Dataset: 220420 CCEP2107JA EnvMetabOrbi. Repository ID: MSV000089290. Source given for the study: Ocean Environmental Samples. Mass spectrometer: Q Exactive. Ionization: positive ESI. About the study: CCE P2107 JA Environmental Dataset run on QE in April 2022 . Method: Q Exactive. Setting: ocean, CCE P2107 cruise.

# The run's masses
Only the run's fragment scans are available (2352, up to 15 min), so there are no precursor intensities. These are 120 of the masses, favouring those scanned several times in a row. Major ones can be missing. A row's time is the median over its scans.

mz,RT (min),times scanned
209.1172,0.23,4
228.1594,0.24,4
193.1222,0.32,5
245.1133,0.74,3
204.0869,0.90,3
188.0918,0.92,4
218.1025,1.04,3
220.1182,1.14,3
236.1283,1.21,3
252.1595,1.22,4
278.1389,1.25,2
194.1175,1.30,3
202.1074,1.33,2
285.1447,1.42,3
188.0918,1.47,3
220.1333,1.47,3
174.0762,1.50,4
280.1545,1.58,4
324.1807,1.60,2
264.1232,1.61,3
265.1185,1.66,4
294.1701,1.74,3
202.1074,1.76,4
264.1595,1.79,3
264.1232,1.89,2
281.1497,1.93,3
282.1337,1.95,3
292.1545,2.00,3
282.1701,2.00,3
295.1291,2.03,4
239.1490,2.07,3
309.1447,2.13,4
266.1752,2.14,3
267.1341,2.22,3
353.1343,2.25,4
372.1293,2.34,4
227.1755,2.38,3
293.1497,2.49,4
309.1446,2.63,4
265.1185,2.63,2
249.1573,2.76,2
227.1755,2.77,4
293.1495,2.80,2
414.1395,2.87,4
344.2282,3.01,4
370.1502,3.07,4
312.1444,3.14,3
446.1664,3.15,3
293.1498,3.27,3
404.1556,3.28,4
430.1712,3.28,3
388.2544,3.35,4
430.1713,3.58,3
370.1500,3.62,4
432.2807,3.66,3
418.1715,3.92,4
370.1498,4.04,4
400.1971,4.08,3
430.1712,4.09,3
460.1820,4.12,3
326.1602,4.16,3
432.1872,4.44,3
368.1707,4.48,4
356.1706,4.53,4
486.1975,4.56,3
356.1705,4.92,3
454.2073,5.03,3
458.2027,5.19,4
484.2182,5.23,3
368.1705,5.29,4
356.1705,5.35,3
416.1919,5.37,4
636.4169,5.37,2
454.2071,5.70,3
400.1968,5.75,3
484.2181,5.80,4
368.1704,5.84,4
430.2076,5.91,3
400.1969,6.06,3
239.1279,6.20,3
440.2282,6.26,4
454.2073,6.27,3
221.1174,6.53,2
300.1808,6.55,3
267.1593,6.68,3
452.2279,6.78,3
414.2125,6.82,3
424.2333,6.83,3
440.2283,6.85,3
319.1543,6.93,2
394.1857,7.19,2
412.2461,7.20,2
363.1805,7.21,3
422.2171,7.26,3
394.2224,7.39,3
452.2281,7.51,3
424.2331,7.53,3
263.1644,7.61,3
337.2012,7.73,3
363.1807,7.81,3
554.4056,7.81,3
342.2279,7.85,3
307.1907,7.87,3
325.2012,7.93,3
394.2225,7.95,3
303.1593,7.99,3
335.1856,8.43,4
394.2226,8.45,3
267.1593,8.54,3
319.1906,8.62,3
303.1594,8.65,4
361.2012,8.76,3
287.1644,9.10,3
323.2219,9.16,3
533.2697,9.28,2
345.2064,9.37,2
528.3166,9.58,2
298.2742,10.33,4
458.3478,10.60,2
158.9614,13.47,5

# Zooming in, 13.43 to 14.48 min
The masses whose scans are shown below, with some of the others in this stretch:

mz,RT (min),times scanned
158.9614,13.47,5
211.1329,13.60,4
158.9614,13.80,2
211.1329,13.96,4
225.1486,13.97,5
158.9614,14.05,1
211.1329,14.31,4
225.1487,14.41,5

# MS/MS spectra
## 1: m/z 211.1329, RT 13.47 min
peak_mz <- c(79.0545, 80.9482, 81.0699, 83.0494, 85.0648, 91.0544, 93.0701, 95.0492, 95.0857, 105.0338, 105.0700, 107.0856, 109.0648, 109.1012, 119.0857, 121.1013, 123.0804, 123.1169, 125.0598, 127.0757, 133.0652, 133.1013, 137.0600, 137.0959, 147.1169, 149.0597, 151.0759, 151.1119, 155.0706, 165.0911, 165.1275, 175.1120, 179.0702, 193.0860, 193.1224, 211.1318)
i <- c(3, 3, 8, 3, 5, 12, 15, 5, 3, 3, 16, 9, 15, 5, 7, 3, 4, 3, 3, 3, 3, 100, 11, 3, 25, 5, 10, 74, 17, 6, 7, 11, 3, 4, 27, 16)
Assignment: Neutral losses: H2O (water) to 193.1224, C2H4O2 (acetic acid) to 151.1119. C12H18O3, seen as [M+H]+. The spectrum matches Jasmonic acid, C1CC(=O)C(CC=CCC)C1CC(=O)O (MSI level 2). Compound class: Lipids and lipid-like molecules / Fatty Acyls.

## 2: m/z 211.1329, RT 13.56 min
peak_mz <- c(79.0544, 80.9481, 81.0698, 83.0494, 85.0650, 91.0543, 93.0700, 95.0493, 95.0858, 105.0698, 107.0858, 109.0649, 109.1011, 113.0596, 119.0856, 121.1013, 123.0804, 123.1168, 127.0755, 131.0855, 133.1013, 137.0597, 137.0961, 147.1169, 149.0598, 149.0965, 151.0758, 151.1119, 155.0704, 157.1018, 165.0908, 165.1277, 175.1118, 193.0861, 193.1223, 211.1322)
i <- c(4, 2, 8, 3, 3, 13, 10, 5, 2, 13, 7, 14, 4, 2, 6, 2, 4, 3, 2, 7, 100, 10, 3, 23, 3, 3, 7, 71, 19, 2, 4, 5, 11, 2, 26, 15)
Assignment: The precursor loses H2O (water) to 193.1223, C2H4O2 (acetic acid) to 151.1119. [M+H]+ of Jasmonic acid (C12H18O3); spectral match. CCC=CCC1C(=O)CCC1CC(=O)O

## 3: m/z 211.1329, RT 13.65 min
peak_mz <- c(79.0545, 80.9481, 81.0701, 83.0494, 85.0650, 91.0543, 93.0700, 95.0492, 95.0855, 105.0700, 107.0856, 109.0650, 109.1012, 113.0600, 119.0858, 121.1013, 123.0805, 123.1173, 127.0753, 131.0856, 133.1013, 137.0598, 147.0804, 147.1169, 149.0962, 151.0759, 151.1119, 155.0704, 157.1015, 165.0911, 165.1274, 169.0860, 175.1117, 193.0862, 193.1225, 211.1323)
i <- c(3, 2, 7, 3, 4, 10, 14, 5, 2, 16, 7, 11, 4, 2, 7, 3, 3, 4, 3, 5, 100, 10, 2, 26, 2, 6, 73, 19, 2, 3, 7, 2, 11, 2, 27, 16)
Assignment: Assigned ions: 193.1225 C12H17O2+, 155.0704 C8H11O3+, 151.1119 C10H15O+, 147.1169 C11H15+. C12H18O3, seen as [M+H]+. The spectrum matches Jasmonic acid, CCC=CCC1C(=O)CCC1CC(=O)O (MSI level 2).

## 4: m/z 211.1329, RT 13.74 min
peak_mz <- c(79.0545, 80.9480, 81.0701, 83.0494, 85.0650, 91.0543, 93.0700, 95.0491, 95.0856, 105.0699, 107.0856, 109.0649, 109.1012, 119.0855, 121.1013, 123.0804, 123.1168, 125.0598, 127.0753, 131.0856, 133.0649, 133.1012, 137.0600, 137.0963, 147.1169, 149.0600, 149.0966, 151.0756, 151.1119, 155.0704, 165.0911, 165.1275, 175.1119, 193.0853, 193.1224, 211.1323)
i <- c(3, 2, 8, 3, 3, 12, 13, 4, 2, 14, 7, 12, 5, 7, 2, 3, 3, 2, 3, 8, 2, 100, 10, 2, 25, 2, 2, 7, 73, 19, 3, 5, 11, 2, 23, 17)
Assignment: [M+H]+, C12H18O3, CCC=CCC1C(=O)CCC1CC(=O)O, Jasmonic acid [level 2]

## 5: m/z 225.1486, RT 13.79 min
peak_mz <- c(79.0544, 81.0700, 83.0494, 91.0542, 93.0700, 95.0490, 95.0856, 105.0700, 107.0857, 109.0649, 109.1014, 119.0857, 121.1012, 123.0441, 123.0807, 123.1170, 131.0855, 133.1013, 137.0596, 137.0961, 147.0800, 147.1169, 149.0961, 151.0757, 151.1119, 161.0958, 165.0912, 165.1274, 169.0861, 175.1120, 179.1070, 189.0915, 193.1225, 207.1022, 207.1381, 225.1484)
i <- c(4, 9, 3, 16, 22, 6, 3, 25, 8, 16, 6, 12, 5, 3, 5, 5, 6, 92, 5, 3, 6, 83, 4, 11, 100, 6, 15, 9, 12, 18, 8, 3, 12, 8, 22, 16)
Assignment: Fragments: 151.1119 C10H15O+, 147.1169 C11H15+, 105.0700 C8H9+. Ion C13H21O3+, likely [M+H]+ of C13H20O3; structure open. (p = 0.96).
Chance of each structure for C13H20O3 [M+H]+: Methyl jasmonate, CCC=CCC1C(=O)CCC1CC(=O)OC: 22%; none of these: 78%

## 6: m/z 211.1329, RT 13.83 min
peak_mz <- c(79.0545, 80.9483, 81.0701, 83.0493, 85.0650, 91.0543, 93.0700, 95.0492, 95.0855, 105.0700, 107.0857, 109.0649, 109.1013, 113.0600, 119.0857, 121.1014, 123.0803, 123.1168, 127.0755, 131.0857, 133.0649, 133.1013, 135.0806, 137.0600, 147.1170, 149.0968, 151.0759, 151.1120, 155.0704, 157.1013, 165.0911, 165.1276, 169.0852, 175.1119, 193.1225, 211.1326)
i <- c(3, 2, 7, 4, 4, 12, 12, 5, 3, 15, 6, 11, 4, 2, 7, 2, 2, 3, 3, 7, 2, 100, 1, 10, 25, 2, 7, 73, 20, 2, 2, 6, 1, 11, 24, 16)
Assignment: Losses: H2O (water) to 193.1225, C2H4O2 (acetic acid) to 151.1120. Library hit: Jasmonic acid; C12H18O3; [M+H]+; CCC=CCC1C(=O)CCC1CC(=O)O. Class: Lipids and lipid-like molecules / Fatty Acyls.

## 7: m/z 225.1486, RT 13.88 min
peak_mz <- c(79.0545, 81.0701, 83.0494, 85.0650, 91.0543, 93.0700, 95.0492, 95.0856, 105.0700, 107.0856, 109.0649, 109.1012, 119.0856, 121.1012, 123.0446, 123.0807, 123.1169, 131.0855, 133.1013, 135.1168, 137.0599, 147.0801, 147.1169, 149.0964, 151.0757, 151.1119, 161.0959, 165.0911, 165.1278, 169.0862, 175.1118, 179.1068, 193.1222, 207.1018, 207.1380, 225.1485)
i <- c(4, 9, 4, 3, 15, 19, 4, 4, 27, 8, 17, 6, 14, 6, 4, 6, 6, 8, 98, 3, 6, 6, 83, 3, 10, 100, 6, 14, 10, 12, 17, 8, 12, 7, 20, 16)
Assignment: Fragments: 207.1380 C13H19O2+, 151.1119 C10H15O+, 147.1169 C11H15+, 105.0700 C8H9+. Ion C13H21O3+, likely [M+H]+ of C13H20O3; structure open. (p = 0.96).
Chance of each structure for C13H20O3 [M+H]+: Methyl jasmonate, CCC=CCC1C(=O)CCC1CC(=O)OC: 22%; none of these: 78%

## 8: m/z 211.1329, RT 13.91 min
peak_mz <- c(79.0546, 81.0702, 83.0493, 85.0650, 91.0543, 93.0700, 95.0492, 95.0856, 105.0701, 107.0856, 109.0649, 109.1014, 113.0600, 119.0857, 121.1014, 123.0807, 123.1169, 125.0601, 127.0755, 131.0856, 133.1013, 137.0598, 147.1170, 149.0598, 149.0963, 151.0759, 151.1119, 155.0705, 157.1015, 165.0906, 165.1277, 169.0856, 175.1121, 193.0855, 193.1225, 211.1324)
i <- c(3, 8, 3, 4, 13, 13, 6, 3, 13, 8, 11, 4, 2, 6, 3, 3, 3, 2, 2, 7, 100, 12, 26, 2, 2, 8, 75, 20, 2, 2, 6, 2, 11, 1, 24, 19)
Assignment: Assigned product ions: 193.1225 C12H17O2+, 151.1119 C10H15O+, 147.1170 C11H15+. Level 2: Jasmonic acid | C12H18O3 | [M+H]+ | O=C(O)CC1CCC(=O)C1CC=CCC

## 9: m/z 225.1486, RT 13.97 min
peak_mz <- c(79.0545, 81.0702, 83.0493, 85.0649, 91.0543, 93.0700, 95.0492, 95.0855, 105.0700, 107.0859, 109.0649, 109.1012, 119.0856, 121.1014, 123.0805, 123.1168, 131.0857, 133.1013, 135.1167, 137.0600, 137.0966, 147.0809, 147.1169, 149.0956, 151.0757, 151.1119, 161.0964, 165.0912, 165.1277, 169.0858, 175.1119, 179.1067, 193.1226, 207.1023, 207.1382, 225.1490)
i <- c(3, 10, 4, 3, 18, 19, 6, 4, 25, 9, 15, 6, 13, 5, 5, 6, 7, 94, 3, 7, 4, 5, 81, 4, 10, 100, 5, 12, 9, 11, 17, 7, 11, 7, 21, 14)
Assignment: Peaks explained: 151.1119 C10H15O+, 147.1169 C11H15+. Ion C13H21O3+, likely [M+H]+ of C13H20O3; structure open. (p = 0.96).
Chance of each structure for C13H20O3 [M+H]+: Methyl jasmonate, CCC=CCC1C(=O)CCC1CC(=O)OC: 22%; none of these: 78%

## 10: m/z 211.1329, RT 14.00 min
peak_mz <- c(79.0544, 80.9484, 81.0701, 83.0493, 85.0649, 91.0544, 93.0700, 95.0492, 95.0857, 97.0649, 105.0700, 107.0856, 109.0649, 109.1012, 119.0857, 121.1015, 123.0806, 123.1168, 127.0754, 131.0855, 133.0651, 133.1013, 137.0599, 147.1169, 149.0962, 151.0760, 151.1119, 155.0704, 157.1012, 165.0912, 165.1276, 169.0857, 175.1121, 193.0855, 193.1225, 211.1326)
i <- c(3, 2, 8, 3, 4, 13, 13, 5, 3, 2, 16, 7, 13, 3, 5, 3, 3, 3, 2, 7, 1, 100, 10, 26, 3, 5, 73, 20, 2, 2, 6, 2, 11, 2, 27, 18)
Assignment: Assigned product ions: 193.1225 C12H17O2+, 155.0704 C8H11O3+, 151.1119 C10H15O+, 147.1169 C11H15+, 105.0700 C8H9+, 91.0544 C7H7+. C12H18O3, seen as [M+H]+. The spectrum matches Jasmonic acid, CCC=CCC1C(=O)CCC1CC(=O)O (MSI level 2).

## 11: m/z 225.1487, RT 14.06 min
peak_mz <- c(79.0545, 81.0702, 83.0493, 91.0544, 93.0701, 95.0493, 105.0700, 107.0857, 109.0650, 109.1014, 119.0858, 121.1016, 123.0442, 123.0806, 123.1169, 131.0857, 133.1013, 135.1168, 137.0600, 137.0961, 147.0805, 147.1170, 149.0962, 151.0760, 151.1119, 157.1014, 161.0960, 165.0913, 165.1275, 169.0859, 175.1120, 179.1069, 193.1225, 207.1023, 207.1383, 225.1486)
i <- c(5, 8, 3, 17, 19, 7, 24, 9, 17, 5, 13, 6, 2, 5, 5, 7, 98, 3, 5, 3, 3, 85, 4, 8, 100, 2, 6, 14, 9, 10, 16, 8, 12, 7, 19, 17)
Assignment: Peaks explained: 207.1383 C13H19O2+, 151.1119 C10H15O+, 147.1170 C11H15+, 105.0700 C8H9+. Ion C13H21O3+, likely [M+H]+ of C13H20O3; structure open. (p = 0.96).
Chance of each structure for C13H20O3 [M+H]+: Methyl jasmonate, CCC=CCC1C(=O)CCC1CC(=O)OC: 22%; none of these: 78%

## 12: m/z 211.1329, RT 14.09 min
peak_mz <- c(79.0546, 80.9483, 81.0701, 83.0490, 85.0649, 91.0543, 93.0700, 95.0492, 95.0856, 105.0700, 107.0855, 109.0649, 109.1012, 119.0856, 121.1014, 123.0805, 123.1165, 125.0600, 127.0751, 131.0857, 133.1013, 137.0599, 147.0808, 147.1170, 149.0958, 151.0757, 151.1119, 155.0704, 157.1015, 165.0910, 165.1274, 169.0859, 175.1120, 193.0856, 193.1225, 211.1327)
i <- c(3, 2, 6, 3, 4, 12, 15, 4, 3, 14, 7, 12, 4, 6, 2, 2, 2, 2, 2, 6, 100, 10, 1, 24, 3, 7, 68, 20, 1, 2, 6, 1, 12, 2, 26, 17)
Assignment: Peaks explained: 193.1225 C12H17O2+, 155.0704 C8H11O3+, 151.1119 C10H15O+, 147.1170 C11H15+, 105.0700 C8H9+, 93.0700 C7H9+. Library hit: Jasmonic acid; C12H18O3; [M+H]+; CCC=CCC1C(=O)CCC1CC(=O)O. (Lipids and lipid-like molecules > Fatty Acyls)

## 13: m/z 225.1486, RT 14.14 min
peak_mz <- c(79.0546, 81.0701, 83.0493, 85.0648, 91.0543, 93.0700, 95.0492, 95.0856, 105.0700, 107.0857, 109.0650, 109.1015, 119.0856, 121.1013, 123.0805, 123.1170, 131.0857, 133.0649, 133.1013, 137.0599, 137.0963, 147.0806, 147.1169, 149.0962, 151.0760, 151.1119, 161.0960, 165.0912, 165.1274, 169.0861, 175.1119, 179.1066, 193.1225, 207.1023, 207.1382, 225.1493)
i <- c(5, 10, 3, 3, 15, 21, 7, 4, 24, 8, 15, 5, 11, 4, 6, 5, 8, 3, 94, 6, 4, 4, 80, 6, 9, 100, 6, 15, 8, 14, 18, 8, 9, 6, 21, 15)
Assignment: Fragments: 151.1119 C10H15O+, 147.1169 C11H15+, 105.0700 C8H9+. Ion C13H21O3+, likely [M+H]+ of C13H20O3; structure open. (p = 0.96).
Chance of each structure for C13H20O3 [M+H]+: Methyl jasmonate, CCC=CCC1C(=O)CCC1CC(=O)OC: 22%; none of these: 78%

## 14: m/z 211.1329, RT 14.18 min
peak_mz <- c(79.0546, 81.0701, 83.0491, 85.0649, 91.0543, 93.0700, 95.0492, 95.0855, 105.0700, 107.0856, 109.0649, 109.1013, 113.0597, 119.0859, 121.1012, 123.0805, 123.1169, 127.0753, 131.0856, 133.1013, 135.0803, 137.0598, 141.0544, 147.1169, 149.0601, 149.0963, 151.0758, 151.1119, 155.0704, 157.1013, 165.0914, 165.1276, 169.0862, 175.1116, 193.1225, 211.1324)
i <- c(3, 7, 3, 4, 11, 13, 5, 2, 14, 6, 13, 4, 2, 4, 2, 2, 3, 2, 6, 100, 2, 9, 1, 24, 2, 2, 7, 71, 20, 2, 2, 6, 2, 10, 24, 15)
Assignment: Neutral losses: H2O (water) to 193.1225, C2H4O2 (acetic acid) to 151.1119. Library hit: Jasmonic acid; C12H18O3; [M+H]+; CCC=CCC1C(=O)CCC1CC(=O)O. Class: Lipids and lipid-like molecules / Fatty Acyls.

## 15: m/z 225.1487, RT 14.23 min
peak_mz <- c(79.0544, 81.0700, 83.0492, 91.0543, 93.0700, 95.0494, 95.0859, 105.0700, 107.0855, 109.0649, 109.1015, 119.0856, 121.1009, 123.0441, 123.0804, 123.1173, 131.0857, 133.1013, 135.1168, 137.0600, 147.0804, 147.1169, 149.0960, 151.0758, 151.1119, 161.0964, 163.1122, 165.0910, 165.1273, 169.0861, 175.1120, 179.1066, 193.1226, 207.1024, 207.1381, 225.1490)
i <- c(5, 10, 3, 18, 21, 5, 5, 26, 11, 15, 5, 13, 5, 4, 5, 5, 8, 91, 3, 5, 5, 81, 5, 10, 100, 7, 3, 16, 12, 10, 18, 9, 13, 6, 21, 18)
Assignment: Ion C13H21O3+, likely [M+H]+ of C13H20O3; structure open. (p = 0.96).
Chance of each structure for C13H20O3 [M+H]+: Methyl jasmonate, CCC=CCC1C(=O)CCC1CC(=O)OC: 22%; none of these: 78%

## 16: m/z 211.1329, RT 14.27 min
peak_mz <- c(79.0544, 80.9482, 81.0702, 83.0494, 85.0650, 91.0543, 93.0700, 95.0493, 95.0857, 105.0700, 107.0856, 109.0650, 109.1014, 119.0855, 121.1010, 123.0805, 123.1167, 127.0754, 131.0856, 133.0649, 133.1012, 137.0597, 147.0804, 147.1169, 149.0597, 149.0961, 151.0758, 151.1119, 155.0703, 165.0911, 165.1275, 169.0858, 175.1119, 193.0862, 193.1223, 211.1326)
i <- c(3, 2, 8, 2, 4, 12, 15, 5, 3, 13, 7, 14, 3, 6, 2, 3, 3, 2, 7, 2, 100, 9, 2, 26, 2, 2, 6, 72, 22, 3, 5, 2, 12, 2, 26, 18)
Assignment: Losses: H2O (water) to 193.1223, C2H4O2 (acetic acid) to 151.1119. [M+H]+ of Jasmonic acid (C12H18O3); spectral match. CCC=CCC1C(=O)CCC1CC(=O)O

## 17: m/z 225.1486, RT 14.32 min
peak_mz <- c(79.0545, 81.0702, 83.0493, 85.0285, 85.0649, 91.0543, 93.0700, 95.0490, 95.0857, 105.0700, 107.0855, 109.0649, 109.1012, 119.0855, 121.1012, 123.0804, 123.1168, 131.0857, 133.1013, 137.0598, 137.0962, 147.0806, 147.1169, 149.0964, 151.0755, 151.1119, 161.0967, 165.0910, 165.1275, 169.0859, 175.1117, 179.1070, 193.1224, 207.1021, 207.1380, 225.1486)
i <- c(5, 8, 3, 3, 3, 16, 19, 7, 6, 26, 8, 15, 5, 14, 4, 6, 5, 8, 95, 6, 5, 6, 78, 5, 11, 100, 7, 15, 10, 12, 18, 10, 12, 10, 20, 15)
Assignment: Peaks explained: 151.1119 C10H15O+, 147.1169 C11H15+. Ion C13H21O3+, likely [M+H]+ of C13H20O3; structure open. (p = 0.96).
Chance of each structure for C13H20O3 [M+H]+: Methyl jasmonate, CCC=CCC1C(=O)CCC1CC(=O)OC: 22%; none of these: 78%

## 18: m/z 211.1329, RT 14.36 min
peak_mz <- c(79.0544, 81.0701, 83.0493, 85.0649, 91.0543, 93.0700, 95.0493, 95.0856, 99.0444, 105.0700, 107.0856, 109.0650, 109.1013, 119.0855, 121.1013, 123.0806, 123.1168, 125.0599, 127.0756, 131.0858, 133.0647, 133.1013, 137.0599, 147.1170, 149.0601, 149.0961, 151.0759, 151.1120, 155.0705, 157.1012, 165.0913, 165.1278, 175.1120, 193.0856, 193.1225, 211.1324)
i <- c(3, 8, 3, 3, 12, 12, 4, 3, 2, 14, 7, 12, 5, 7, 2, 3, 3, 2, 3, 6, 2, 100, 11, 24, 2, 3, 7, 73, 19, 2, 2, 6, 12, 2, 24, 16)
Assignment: Losses: H2O (water) to 193.1225, C2H4O2 (acetic acid) to 151.1120. Jasmonic acid, C12H18O3, [M+H]+, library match (level 2). SMILES C1CC(CC(=O)O)C(CC=CCC)C1=O. Belongs to Lipids and lipid-like molecules / Fatty Acyls.

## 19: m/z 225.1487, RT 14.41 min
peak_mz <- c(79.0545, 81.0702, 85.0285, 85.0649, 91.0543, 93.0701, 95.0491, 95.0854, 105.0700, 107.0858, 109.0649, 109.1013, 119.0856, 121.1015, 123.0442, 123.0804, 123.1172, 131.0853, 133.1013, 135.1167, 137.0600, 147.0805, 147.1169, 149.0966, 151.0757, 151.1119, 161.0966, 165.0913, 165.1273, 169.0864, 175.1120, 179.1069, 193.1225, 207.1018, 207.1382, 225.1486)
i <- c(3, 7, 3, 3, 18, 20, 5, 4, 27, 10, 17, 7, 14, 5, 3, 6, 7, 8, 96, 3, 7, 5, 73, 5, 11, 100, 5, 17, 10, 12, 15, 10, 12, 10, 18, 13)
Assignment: Fragments: 151.1119 C10H15O+, 147.1169 C11H15+. Ion C13H21O3+, likely [M+H]+ of C13H20O3; structure open. (p = 0.96).
Chance of each structure for C13H20O3 [M+H]+: Methyl jasmonate, CCC=CCC1C(=O)CCC1CC(=O)OC: 22%; none of these: 78%

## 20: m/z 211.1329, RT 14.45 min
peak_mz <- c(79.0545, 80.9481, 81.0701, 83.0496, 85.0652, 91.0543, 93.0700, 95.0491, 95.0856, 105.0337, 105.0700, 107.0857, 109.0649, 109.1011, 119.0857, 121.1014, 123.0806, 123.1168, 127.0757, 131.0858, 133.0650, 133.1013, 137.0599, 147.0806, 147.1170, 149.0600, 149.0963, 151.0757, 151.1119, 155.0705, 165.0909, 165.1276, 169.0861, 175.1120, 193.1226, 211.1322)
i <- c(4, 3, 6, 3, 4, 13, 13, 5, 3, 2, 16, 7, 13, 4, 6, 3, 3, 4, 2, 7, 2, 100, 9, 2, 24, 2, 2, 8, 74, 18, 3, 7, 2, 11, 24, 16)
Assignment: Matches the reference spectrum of Jasmonic acid. Formula C12H18O3, ion [M+H]+, structure CCC=CCC1C(=O)CCC1CC(=O)O.

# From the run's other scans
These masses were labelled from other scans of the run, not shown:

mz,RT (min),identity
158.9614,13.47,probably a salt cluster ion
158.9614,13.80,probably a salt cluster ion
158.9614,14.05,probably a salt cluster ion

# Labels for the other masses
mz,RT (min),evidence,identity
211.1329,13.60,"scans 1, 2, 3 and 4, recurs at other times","putatively Jasmonic acid, C12H18O3 [M+H]+ (perhaps background, or a peak's tail)"
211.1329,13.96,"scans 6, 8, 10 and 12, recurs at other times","putatively Jasmonic acid, C12H18O3 [M+H]+ (perhaps background, or a peak's tail)"
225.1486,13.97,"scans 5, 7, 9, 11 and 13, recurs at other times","probably C13H20O3 [M+H]+ (perhaps background, or a peak's tail)"
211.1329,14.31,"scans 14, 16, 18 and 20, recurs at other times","putatively Jasmonic acid, C12H18O3 [M+H]+ (perhaps background, or a peak's tail)"
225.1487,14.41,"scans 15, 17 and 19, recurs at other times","probably C13H20O3 [M+H]+ (perhaps background, or a peak's tail)"